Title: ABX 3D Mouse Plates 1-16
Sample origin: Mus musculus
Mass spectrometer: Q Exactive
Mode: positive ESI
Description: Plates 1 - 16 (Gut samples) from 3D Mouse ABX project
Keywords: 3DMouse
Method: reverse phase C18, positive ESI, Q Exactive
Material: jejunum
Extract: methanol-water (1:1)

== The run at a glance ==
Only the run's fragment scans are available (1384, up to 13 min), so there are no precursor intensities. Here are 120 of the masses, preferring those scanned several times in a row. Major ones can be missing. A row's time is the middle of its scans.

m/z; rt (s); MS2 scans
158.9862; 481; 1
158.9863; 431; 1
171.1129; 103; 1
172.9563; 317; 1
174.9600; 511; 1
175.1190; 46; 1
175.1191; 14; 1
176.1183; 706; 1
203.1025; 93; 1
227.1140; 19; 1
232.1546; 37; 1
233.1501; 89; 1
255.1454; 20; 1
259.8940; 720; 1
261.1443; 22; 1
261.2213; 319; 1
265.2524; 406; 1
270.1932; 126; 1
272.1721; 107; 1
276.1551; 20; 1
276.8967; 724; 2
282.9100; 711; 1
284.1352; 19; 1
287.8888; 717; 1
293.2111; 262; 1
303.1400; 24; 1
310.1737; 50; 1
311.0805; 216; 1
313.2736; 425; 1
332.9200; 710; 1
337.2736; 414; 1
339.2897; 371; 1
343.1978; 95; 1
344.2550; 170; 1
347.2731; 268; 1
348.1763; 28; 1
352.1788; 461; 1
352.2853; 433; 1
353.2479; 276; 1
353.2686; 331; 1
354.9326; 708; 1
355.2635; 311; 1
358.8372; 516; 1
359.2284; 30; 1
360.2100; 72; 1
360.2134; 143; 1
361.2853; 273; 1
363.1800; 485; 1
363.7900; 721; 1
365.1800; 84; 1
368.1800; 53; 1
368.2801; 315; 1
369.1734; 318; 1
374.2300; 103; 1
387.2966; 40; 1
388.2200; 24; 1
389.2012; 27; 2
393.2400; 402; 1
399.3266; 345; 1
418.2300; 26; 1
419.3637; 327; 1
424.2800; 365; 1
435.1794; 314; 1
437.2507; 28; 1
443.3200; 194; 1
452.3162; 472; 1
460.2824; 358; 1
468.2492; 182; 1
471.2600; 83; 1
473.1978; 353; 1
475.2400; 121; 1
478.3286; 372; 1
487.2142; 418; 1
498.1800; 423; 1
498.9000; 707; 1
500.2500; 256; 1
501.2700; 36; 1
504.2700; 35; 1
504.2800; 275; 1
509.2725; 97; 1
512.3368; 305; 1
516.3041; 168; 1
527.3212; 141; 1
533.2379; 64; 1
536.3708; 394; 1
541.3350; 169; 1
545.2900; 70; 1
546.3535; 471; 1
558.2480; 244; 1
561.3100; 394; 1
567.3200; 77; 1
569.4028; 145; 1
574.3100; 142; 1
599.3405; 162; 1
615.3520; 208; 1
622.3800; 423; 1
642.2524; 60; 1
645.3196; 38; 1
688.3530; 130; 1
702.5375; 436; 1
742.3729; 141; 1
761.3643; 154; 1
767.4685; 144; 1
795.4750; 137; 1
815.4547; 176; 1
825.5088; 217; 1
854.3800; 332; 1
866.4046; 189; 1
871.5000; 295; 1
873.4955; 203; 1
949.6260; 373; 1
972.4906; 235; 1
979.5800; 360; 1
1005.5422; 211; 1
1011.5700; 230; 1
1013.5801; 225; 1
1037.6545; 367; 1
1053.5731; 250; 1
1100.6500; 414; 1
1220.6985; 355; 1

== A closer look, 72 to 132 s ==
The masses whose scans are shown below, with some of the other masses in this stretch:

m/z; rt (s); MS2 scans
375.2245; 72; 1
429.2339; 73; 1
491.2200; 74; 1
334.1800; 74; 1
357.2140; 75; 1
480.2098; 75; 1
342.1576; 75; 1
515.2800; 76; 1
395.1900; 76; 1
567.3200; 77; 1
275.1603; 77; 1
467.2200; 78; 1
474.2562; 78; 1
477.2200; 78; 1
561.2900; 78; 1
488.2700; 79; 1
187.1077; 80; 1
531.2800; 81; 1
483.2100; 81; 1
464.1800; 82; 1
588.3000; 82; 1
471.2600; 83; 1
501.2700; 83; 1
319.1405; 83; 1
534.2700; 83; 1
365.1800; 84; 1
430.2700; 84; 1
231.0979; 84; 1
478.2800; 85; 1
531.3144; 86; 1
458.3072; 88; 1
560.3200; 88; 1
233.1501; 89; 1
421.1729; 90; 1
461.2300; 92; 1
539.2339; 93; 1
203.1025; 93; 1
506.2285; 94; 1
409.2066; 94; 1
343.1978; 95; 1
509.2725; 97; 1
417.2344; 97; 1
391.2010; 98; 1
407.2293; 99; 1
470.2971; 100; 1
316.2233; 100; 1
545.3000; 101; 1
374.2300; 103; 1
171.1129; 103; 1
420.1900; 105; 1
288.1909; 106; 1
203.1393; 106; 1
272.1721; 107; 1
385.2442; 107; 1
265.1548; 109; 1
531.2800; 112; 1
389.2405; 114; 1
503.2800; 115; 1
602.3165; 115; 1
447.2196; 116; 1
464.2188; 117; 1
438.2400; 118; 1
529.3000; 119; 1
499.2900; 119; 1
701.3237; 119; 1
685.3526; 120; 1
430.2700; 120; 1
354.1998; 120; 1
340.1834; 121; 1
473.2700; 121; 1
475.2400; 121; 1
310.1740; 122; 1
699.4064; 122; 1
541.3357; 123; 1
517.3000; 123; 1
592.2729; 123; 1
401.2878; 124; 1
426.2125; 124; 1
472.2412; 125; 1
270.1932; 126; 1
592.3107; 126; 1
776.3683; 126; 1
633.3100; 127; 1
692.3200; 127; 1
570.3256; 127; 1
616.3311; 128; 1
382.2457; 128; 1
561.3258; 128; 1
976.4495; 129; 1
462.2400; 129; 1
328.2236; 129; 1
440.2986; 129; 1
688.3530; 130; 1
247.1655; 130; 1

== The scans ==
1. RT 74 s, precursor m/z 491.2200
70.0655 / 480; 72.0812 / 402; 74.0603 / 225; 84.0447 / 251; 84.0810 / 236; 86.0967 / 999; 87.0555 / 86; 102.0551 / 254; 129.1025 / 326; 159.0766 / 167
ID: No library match. Formula: undetermined. Small ions: 159.0766 C6H11N2O3+, 102.0551 C4H8NO2+, 87.0555 C3H7N2O+, 86.0967 C5H12N+, 84.0810 C5H10N+, 84.0447 C4H6NO+, 74.0603 C3H8NO+, 72.0812 C4H10N+, 70.0655 C4H8N+.

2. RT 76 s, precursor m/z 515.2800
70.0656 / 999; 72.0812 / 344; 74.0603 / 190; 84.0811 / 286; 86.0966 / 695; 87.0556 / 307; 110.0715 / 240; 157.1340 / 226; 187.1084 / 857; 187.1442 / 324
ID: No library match. Formula: undetermined. Small ions: 157.1340 C8H17N2O+, 110.0715 C5H8N3+, 87.0556 C3H7N2O+, 86.0966 C5H12N+, 84.0811 C5H10N+, 74.0603 C3H8NO+, 72.0812 C4H10N+, 70.0656 C4H8N+.

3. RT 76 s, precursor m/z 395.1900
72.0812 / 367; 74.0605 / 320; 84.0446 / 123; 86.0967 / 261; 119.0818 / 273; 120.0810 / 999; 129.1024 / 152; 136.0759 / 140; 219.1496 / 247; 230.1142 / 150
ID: Ion C16H28N4NaO6+, likely [2M+Na]+ of C8H14N2O3; structure open. This ion alone may not settle the call. (p = 0.74).
Fragment ions:
72.0812 C4H10N+
74.0605 C3H8NO+
84.0446 C4H6NO+
86.0967 C5H12N+
119.0818 C4H11N2O2+
120.0810 C8H10N+
136.0759 C8H10NO+
219.1496 C13H19N2O+
230.1142 C9H16N3O4+

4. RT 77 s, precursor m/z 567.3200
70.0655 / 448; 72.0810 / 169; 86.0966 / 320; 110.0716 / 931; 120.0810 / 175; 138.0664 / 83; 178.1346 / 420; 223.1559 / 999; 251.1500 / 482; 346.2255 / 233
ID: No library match. Formula: undetermined. Small ions: 138.0664 C6H8N3O+, 120.0810 C8H10N+, 110.0716 C5H8N3+, 86.0966 C5H12N+, 72.0810 C4H10N+, 70.0655 C4H8N+.

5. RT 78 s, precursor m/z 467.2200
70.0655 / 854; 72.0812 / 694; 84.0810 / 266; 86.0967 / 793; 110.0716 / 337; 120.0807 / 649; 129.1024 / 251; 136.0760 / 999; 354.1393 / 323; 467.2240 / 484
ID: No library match. Formula: undetermined. Small ions: 136.0760 C8H10NO+, 120.0807 C8H10N+, 110.0716 C5H8N3+, 86.0967 C5H12N+, 84.0810 C5H10N+, 72.0812 C4H10N+, 70.0655 C4H8N+.

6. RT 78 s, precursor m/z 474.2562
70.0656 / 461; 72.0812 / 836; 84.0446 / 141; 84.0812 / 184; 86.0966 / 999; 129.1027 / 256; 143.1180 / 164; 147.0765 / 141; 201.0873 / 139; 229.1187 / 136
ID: Ion C20H36N5O8+, likely [M+H]+ of C20H35N5O8; structure open. (p = 0.75).
Fragment ions:
70.0656 C4H8N+
72.0812 C4H10N+
84.0446 C4H6NO+
84.0812 C5H10N+
86.0966 C5H12N+
143.1180 C7H15N2O+
147.0765 C5H11N2O3+
201.0873 C8H13N2O4+
229.1187 C10H17N2O4+

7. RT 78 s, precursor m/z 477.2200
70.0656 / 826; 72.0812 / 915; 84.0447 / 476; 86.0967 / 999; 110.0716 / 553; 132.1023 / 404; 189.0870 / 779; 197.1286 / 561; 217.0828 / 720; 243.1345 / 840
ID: Ion formula probably C19H33N4O10+. This spectrum alone may not be enough to confirm it. (p = 0.65).
Fragment ions:
70.0656 C4H8N+
72.0812 C4H10N+
84.0447 C4H6NO+
86.0967 C5H12N+
110.0716 C5H8N3+
132.1023 C6H14NO2+
189.0870 C7H13N2O4+
197.1286 C10H17N2O2+
217.0828 C8H13N2O5+
243.1345 C11H19N2O4+

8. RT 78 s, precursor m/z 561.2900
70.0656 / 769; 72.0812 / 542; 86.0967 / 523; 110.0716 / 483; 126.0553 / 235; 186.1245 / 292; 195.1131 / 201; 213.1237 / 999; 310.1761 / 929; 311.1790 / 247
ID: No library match. Formula: undetermined. Small ions: 126.0553 C6H8NO2+, 110.0716 C5H8N3+, 86.0967 C5H12N+, 72.0812 C4H10N+, 70.0656 C4H8N+.

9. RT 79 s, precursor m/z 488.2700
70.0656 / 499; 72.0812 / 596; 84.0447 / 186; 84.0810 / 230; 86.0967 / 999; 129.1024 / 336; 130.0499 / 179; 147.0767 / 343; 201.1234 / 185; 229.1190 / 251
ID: Ion formula probably C21H38N5O8+. (p = 0.68).
Fragment ions:
70.0656 C4H8N+
72.0812 C4H10N+
84.0447 C4H6NO+
84.0810 C5H10N+
86.0967 C5H12N+
130.0499 C5H8NO3+
147.0767 C5H11N2O3+
201.1234 C9H17N2O3+
229.1190 C10H17N2O4+

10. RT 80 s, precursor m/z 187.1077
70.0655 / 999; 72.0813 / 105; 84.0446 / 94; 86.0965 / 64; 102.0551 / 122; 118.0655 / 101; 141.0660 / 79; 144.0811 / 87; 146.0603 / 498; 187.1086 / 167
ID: [M+H]+ of C8H14N2O3; a weak lead is H-pro-ala-oh, CC(NC(=O)C1CCCN1)C(=O)O or something close to it. (p = 0.61). Class: Carboxylic acids and derivatives.
Fragment ions:
70.0655 C4H8N+
72.0813 C4H10N+
84.0446 C4H6NO+
86.0965 C5H12N+
102.0551 C4H8NO2+
141.0660 C6H9N2O2+
187.1086 precursor

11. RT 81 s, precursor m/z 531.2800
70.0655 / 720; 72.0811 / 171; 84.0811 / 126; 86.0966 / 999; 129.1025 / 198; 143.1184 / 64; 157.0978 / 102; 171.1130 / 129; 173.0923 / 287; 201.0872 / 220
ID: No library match. Formula: undetermined. Small ions: 173.0923 C7H13N2O3+, 171.1130 C8H15N2O2+, 157.0978 C7H13N2O2+, 143.1184 C7H15N2O+, 86.0966 C5H12N+, 84.0811 C5H10N+, 72.0811 C4H10N+, 70.0655 C4H8N+.

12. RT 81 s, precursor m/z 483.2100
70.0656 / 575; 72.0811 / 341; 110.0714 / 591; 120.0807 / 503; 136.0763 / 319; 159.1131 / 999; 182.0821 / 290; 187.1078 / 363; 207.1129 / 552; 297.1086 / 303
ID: Ion C21H31N4O9+, likely [M+H]+ of C21H30N4O9; structure open. (p = 0.79).
Fragment ions:
70.0656 C4H8N+
72.0811 C4H10N+
110.0714 C5H8N3+
120.0807 C8H10N+
136.0763 C8H10NO+
159.1131 C7H15N2O2+
182.0821 C9H12NO3+
187.1078 C8H15N2O3+
207.1129 C11H15N2O2+
297.1086 C13H17N2O6+

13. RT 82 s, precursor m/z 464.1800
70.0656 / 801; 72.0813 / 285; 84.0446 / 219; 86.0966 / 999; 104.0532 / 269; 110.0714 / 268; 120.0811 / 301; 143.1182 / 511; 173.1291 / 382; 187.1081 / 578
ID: Ion formula probably C17H30N5O8S+. (p = 0.89).
Fragment ions:
70.0656 C4H8N+
72.0813 C4H10N+
84.0446 C4H6NO+
86.0966 C5H12N+
104.0532 C4H10NS+
110.0714 C5H8N3+
120.0811 C8H10N+
143.1182 C7H15N2O+
173.1291 C8H17N2O2+
187.1081 C8H15N2O3+

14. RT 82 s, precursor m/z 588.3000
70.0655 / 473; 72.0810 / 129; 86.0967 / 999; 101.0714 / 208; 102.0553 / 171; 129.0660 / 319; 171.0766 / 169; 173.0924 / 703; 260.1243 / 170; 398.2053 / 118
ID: Ion formula probably C24H42N7O10+. This spectrum alone may not be enough to confirm it. (p = 0.54).
Fragment ions:
70.0655 C4H8N+
72.0810 C4H10N+
86.0967 C5H12N+
101.0714 C4H9N2O+
102.0553 C4H8NO2+
129.0660 C5H9N2O2+
171.0766 C7H11N2O3+
173.0924 C7H13N2O3+
260.1243 C10H18N3O5+

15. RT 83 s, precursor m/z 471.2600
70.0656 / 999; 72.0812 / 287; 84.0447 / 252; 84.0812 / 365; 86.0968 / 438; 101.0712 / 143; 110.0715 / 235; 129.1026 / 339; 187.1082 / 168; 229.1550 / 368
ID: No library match. Candidate ion formulas, none certain: C25H35N4O5+, score 0.14. Small ions: 110.0715 C5H8N3+, 101.0712 C4H9N2O+, 86.0968 C5H12N+, 84.0812 C5H10N+, 84.0447 C4H6NO+, 72.0812 C4H10N+, 70.0656 C4H8N+.

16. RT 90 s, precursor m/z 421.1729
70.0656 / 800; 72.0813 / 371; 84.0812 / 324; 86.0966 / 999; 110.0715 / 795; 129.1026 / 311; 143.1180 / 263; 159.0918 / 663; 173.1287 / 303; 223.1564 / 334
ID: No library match. Candidate ion formulas, none certain: C19H25N4O7+, score 0.09. Small ions: 173.1287 C8H17N2O2+, 159.0918 C10H11N2+, 143.1180 C7H15N2O+, 110.0715 C5H8N3+, 86.0966 C5H12N+, 84.0812 C5H10N+, 72.0813 C4H10N+, 70.0656 C4H8N+.

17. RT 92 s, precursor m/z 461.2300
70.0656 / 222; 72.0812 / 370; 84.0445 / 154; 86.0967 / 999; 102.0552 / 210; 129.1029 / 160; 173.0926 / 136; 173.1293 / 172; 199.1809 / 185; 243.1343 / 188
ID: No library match. Candidate ion formulas, none certain: C24H33N2O7+, score 0.09. Small ions: 173.0926 C7H13N2O3+, 102.0552 C4H8NO2+, 86.0967 C5H12N+, 84.0445 C4H6NO+, 72.0812 C4H10N+, 70.0656 C4H8N+.

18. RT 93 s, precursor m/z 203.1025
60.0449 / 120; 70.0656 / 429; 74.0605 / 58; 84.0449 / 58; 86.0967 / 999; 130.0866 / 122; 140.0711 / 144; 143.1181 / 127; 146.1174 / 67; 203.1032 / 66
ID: Ion formula C8H15N2O4+; adduct and structure open. (p = 0.99).
Fragment ions:
60.0449 C2H6NO+
70.0656 C4H8N+
74.0605 C3H8NO+
84.0449 C4H6NO+
86.0967 C5H12N+
130.0866 C6H12NO2+
140.0711 C7H10NO2+
203.1032 precursor

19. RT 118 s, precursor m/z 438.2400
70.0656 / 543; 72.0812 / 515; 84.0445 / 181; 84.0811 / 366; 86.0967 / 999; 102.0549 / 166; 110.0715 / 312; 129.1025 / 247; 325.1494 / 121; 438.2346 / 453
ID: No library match. Candidate ion formulas, none certain: C25H32N3O4+, score 0.35. Small ions: 110.0715 C5H8N3+, 102.0549 C4H8NO2+, 86.0967 C5H12N+, 84.0811 C5H10N+, 84.0445 C4H6NO+, 72.0812 C4H10N+, 70.0656 C4H8N+.

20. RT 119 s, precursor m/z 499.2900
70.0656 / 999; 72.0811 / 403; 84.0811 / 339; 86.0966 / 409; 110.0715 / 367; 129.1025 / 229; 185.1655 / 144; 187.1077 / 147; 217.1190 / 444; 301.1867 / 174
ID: Ion formula probably C22H39N6O7+. This ion alone may not settle the call. (p = 0.55).
Fragment ions:
70.0656 C4H8N+
72.0811 C4H10N+
84.0811 C5H10N+
86.0966 C5H12N+
110.0715 C5H8N3+
185.1655 C10H21N2O+
187.1077 C8H15N2O3+
301.1867 C13H25N4O4+

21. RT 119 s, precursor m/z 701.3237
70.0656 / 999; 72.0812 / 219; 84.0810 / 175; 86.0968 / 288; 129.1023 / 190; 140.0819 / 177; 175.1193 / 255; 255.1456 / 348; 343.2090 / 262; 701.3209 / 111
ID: Ion formula probably C27H45N10O12+. (p = 0.59).
Fragment ions:
70.0656 C4H8N+
72.0812 C4H10N+
84.0810 C5H10N+
86.0968 C5H12N+
140.0819 C6H10N3O+
175.1193 C6H15N4O2+
255.1456 C11H19N4O3+
701.3209 precursor
Candidates for C27H44N10O12 [M+H]+, with the chance of each:
CC(N)C(=O)NCC(=O)NC(CC(=O)O)C(=O)NC(CC(=O)O)C(=O)NC(C)C(=O)N1CCCC1C(=O)NC(CCCN=C(N)N)C(=O)O 0.21
not listed 0.79

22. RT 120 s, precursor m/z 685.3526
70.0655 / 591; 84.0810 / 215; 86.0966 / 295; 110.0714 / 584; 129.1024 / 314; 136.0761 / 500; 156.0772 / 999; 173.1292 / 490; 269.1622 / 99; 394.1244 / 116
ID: Ion C29H49N8O11+, likely [M+H]+ of C29H48N8O11; structure open. (p = 0.75).
Fragment ions:
70.0655 C4H8N+
84.0810 C5H10N+
86.0966 C5H12N+
110.0714 C5H8N3+
136.0761 C8H10NO+
156.0772 C6H10N3O2+
173.1292 C8H17N2O2+
394.1244 C17H20N3O8+

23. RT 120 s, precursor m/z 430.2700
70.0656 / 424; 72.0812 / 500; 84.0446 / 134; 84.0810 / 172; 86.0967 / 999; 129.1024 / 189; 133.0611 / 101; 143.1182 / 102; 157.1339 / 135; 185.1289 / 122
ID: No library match. Candidate ion formulas, none certain: C24H36N3O4+, score 0.65. If right, neutral C24H35N3O4, [M+H]+. Under C24H36N3O4+: peaks explained: 185.1289 C9H17N2O2+, 157.1339 C8H17N2O+, 143.1182 C7H15N2O+, 133.0611 C4H9N2O3+, 86.0967 C5H12N+, 84.0810 C5H10N+, 84.0446 C4H6NO+, 72.0812 C4H10N+, 70.0656 C4H8N+.

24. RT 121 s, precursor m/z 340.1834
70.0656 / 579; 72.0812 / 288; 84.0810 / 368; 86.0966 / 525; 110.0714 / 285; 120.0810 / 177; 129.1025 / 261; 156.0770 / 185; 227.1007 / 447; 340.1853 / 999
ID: Ion C14H27N3NaO5+, likely [M+Na]+ of C14H27N3O5; structure open. (p = 0.74).
Fragment ions:
70.0656 C4H8N+
72.0812 C4H10N+
84.0810 C5H10N+
86.0966 C5H12N+
110.0714 C5H8N3+
120.0810 C8H10N+
156.0770 C6H10N3O2+
227.1007 C8H16N2NaO4+
340.1853 precursor

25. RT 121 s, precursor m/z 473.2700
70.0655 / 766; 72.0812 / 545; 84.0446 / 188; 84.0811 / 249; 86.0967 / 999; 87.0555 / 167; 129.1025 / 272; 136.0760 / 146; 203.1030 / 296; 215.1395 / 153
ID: Ion formula probably C20H37N6O7+. A better scan would help confirm this. (p = 0.64).
Fragment ions:
70.0655 C4H8N+
72.0812 C4H10N+
84.0446 C4H6NO+
84.0811 C5H10N+
86.0967 C5H12N+
87.0555 C3H7N2O+
136.0760 C8H10NO+
203.1030 C8H15N2O4+
215.1395 C10H19N2O3+

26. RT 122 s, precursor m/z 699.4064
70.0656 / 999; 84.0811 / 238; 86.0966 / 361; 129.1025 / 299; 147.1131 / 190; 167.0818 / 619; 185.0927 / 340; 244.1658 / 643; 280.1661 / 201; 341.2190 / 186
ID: Ion formula probably C31H55N8O10+. (p = 0.72).
Fragment ions:
70.0656 C4H8N+
84.0811 C5H10N+
86.0966 C5H12N+
147.1131 C6H15N2O2+
167.0818 C8H11N2O2+
185.0927 C8H13N2O3+
244.1658 C11H22N3O3+
280.1661 C14H22N3O3+

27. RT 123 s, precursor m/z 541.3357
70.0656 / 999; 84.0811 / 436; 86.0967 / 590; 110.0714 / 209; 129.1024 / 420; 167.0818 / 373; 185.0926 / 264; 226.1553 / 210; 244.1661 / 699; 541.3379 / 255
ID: Ion C25H45N6O7+, likely [M+H]+ of C25H44N6O7; structure open. (p = 0.82).
Fragment ions:
70.0656 C4H8N+
84.0811 C5H10N+
86.0967 C5H12N+
110.0714 C5H8N3+
167.0818 C8H11N2O2+
185.0926 C8H13N2O3+
226.1553 C11H20N3O2+
244.1661 C11H22N3O3+
541.3379 precursor

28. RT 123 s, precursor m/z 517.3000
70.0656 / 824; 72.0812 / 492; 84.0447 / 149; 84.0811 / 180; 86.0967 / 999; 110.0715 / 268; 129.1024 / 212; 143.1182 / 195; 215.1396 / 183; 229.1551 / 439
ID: Ion formula probably C22H41N6O8+. (p = 0.73).
Fragment ions:
70.0656 C4H8N+
72.0812 C4H10N+
84.0447 C4H6NO+
84.0811 C5H10N+
86.0967 C5H12N+
110.0715 C5H8N3+
143.1182 C7H15N2O+
215.1396 C10H19N2O3+
229.1551 C11H21N2O3+

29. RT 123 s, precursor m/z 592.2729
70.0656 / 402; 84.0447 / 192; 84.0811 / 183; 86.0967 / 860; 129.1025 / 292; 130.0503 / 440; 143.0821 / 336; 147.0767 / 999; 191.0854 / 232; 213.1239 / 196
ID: Ion formula C26H38N7O9+; adduct and structure open. This ion alone may not settle the call. (p = 0.90).
Fragment ions:
70.0656 C4H8N+
84.0447 C4H6NO+
84.0811 C5H10N+
86.0967 C5H12N+
130.0503 C5H8NO3+
143.0821 C6H11N2O2+
147.0767 C5H11N2O3+
191.0854 C15H11+
213.1239 C10H17N2O3+

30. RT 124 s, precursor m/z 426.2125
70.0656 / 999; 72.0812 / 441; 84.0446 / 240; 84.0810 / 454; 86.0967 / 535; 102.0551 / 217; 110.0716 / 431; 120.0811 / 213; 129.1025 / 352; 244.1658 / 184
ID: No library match. Formula: undetermined. Small ions: 120.0811 C8H10N+, 110.0716 C5H8N3+, 102.0551 C4H8NO2+, 86.0967 C5H12N+, 84.0810 C5H10N+, 84.0446 C4H6NO+, 72.0812 C4H10N+, 70.0656 C4H8N+.

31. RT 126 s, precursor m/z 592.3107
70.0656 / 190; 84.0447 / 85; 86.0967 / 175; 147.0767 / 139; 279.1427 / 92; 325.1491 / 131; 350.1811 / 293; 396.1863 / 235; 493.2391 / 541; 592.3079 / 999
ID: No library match. Formula: undetermined. Small ions: 147.0767 C5H11N2O3+, 86.0967 C5H12N+, 84.0447 C4H6NO+, 70.0656 C4H8N+.

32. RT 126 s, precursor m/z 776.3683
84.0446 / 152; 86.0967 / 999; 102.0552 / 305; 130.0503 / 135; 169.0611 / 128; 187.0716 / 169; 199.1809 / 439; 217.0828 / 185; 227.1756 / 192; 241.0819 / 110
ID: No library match. Formula: undetermined. Small ions: 169.0611 C7H9N2O3+, 130.0503 C5H8NO3+, 102.0552 C4H8NO2+, 86.0967 C5H12N+, 84.0446 C4H6NO+.

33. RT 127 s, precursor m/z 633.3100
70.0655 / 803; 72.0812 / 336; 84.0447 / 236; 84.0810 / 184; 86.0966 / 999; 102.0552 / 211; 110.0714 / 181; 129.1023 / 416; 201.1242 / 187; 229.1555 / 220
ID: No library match. Formula: undetermined. Small ions: 110.0714 C5H8N3+, 102.0552 C4H8NO2+, 86.0966 C5H12N+, 84.0810 C5H10N+, 84.0447 C4H6NO+, 72.0812 C4H10N+, 70.0655 C4H8N+.

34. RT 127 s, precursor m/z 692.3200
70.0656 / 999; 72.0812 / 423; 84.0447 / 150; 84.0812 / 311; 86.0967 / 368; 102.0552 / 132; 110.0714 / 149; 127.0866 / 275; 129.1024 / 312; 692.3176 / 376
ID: Ion formula probably C28H47N9NaO8S+. This ion alone may not settle the call. (p = 0.52).
Fragment ions:
70.0656 C4H8N+
72.0812 C4H10N+
84.0447 C4H6NO+
84.0812 C5H10N+
86.0967 C5H12N+
102.0552 C4H8NO2+
110.0714 C5H8N3+
127.0866 C6H11N2O+
692.3176 precursor

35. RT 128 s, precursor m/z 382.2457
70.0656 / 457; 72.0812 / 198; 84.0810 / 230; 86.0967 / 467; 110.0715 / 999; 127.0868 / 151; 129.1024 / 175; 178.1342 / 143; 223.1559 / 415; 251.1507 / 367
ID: [M+H]+ of C18H31N5O4; a weak lead is CCC(C)C(NC(=O)C(Cc1cnc[nH]1)NC(=O)C(N)CC(C)C)C(=O)O or something close to it. (p = 0.52).
Fragment ions:
70.0656 C4H8N+
72.0812 C4H10N+
84.0810 C5H10N+
86.0967 C5H12N+
110.0715 C5H8N3+
127.0868 C6H11N2O+
178.1342 C10H16N3+
223.1559 C11H19N4O+
251.1507 C12H19N4O2+

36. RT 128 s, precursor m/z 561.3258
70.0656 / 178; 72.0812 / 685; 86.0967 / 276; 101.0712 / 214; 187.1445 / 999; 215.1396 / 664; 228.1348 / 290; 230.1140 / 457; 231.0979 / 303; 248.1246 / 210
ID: Ion C24H45N6O9+, likely [M+H]+ of C24H44N6O9; structure open. (p = 0.72).
Fragment ions:
70.0656 C4H8N+
72.0812 C4H10N+
86.0967 C5H12N+
101.0712 C4H9N2O+
187.1445 C9H19N2O2+
215.1396 C10H19N2O3+
228.1348 C10H18N3O3+
230.1140 C9H16N3O4+
231.0979 C9H15N2O5+
248.1246 C9H18N3O5+

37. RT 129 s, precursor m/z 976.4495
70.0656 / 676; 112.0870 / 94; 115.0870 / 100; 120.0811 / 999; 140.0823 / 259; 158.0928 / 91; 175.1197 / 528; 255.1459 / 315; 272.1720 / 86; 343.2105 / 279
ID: [M+H]+ of C41H61N13O15; a weak lead is CC(N)C(=O)NCC(=O)NC(Cc1ccccc1)C(=O)NC(C)C(=O)NCC(=O)NC(CC(=O)O)C(=O)NC(CC(=O)O)C(=O)NC(C)C(=O)N1CCCC1C(=O)NC(CCCN=C(N)N)C(=O)O or something close to it. (p = 0.51).
Fragment ions:
70.0656 C4H8N+
112.0870 C5H10N3+
115.0870 C5H11N2O+
120.0811 C8H10N+
140.0823 C6H10N3O+
158.0928 C6H12N3O2+
175.1197 C6H15N4O2+
255.1459 C11H19N4O3+
272.1720 C11H22N5O3+
Candidates for C41H61N13O15 [M+H]+, with the chance of each:
CC(N)C(=O)NCC(=O)NC(Cc1ccccc1)C(=O)NC(C)C(=O)NCC(=O)NC(CC(=O)O)C(=O)NC(CC(=O)O)C(=O)NC(C)C(=O)N1CCCC1C(=O)NC(CCCN=C(N)N)C(=O)O 0.29
not listed 0.71

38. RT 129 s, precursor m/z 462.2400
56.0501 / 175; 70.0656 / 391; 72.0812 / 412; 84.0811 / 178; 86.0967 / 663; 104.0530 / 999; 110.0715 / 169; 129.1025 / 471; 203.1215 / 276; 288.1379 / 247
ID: Ion formula probably C19H36N5O6S+. (p = 0.53).
Fragment ions:
56.0501 C3H6N+
70.0656 C4H8N+
72.0812 C4H10N+
84.0811 C5H10N+
86.0967 C5H12N+
104.0530 C4H10NS+
110.0715 C5H8N3+
203.1215 C9H19N2OS+
288.1379 C12H22N3O3S+

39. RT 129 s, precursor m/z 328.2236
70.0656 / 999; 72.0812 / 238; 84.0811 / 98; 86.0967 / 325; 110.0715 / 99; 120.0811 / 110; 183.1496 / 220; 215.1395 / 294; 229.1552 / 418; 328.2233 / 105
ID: Ion C16H30N3O4+, likely [M+H]+ of C16H29N3O4; structure open. (p = 0.97).
Fragment ions:
70.0656 C4H8N+
72.0812 C4H10N+
84.0811 C5H10N+
86.0967 C5H12N+
110.0715 C5H8N3+
120.0811 C8H10N+
183.1496 C10H19N2O+
215.1395 C10H19N2O3+
229.1552 C11H21N2O3+
328.2233 precursor
Candidates for C16H29N3O4 [M+H]+, with the chance of each:
Ile-Pro-Val, CCC(C)C(N)C(=O)N1CCCC1C(=O)NC(C(=O)O)C(C)C 0.28
Leu-Pro-Val, CC(C)CC(N)C(=O)N1CCCC1C(=O)NC(C(=O)O)C(C)C 0.10
CCC(C)C(NC(=O)C1CCCN1C(=O)C(N)C(C)C)C(=O)O 0.03
not listed 0.59

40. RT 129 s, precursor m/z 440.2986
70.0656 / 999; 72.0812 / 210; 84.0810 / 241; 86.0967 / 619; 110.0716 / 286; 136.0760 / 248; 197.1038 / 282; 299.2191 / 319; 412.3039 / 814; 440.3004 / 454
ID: Ion formula probably C20H38N7O4+. This ion alone may not settle the call. (p = 0.68).
Fragment ions:
70.0656 C4H8N+
72.0812 C4H10N+
84.0810 C5H10N+
86.0967 C5H12N+
110.0716 C5H8N3+
136.0760 C8H10NO+
197.1038 C8H13N4O2+
299.2191 C13H27N6O2+
412.3039 C19H38N7O3+
440.3004 precursor

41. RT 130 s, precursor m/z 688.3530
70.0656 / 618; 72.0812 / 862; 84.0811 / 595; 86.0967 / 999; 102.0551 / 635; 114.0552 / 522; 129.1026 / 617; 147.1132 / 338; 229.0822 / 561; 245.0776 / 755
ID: Ion formula probably C29H50N7O12+. (p = 0.62).
Fragment ions:
70.0656 C4H8N+
72.0812 C4H10N+
84.0811 C5H10N+
86.0967 C5H12N+
102.0551 C4H8NO2+
114.0552 C5H8NO2+
147.1132 C6H15N2O2+
229.0822 C9H13N2O5+

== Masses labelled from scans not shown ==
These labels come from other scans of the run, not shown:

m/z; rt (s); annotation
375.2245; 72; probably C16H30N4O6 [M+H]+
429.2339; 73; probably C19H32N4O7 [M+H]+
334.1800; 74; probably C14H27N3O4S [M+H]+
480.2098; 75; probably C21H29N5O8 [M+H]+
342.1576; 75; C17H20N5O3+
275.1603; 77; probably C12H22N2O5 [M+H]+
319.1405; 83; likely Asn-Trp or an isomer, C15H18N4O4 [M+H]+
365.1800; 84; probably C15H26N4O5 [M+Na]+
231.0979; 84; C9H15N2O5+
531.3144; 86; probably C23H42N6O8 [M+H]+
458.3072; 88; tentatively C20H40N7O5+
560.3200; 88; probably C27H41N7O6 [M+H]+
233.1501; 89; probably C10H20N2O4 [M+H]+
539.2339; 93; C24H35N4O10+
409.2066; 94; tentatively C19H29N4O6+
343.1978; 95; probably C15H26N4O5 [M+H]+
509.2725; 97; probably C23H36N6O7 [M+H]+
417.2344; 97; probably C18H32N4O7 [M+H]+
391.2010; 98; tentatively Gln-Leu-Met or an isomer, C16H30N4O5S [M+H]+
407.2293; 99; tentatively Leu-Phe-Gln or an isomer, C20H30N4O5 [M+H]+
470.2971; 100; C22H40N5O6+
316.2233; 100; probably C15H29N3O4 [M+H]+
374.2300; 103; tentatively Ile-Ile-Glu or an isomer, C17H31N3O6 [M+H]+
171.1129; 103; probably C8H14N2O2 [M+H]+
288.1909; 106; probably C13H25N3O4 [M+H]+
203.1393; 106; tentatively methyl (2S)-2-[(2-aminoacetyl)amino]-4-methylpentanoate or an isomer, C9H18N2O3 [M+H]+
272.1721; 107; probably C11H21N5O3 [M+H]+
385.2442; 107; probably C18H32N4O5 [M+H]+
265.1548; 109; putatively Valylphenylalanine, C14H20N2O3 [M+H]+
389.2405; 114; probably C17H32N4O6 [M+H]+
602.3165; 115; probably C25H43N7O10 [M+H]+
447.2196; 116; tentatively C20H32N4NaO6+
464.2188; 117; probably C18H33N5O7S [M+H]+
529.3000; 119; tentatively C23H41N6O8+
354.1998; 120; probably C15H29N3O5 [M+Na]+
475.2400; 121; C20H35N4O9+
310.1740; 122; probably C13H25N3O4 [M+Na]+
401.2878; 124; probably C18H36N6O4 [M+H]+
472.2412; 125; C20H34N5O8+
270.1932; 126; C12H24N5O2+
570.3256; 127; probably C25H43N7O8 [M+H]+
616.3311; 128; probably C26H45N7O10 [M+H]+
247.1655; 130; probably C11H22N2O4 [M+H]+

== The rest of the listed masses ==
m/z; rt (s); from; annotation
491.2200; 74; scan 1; no label
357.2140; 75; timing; probably [M+H-H2O]+ of the molecule that gives 375.2245 (C16H30N4O6)
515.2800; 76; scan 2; no label
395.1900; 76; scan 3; probably C8H14N2O3 [2M+Na]+
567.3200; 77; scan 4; no label
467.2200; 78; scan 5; no label
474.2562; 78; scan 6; probably C20H35N5O8 [M+H]+
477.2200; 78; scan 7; tentatively C19H33N4O10+
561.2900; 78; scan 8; no label
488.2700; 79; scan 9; tentatively C21H38N5O8+
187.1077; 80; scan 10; tentatively H-pro-ala-oh or an isomer, C8H14N2O3 [M+H]+
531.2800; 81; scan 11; no label
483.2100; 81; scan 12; probably C21H30N4O9 [M+H]+
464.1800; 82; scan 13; tentatively C17H30N5O8S+
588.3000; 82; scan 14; tentatively C24H42N7O10+
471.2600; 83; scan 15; no label
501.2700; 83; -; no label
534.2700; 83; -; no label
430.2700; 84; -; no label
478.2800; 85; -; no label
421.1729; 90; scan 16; no label
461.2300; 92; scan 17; no label
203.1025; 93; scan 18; C8H15N2O4+
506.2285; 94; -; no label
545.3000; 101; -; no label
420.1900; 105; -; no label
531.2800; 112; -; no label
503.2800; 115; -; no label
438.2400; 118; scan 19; no label
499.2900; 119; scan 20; tentatively C22H39N6O7+
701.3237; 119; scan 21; tentatively C27H45N10O12+
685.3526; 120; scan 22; probably C29H48N8O11 [M+H]+
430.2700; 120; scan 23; no label
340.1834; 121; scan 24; probably C14H27N3O5 [M+Na]+
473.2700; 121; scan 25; tentatively C20H37N6O7+
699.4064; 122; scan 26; tentatively C31H55N8O10+
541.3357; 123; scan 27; probably C25H44N6O7 [M+H]+
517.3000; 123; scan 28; tentatively C22H41N6O8+
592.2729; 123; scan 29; probably C26H38N7O9+
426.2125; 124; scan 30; no label
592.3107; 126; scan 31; no label
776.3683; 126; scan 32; no label
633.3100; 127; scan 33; no label
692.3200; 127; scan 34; tentatively C28H47N9NaO8S+
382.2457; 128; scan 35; tentatively CCC(C)C(NC(=O)C(Cc1cnc[nH]1)NC(=O)C(N)CC(C)C)C(=O)O or an isomer, C18H31N5O4 [M+H]+
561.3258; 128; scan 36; probably C24H44N6O9 [M+H]+
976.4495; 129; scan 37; tentatively CC(N)C(=O)NCC(=O)NC(Cc1ccccc1)C(=O)NC(C)C(=O)NCC(=O)NC(CC(=O)O)C(=O)NC(CC(=O)O)C(=O)NC(C)C(=O)N1CCCC1C(=O)NC(CCCN=C(N)N)C(=O)O or an isomer, C41H61N13O15 [M+H]+
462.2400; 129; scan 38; tentatively C19H36N5O6S+
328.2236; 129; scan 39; probably C16H29N3O4 [M+H]+
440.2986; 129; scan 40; tentatively C20H38N7O4+
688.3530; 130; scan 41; tentatively C29H50N7O12+

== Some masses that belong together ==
- At 72 s, 2 masses probably come from one molecule, C16H30N4O6: 375.2245 [M+H]+ and 357.2140 [M+H-H2O]+.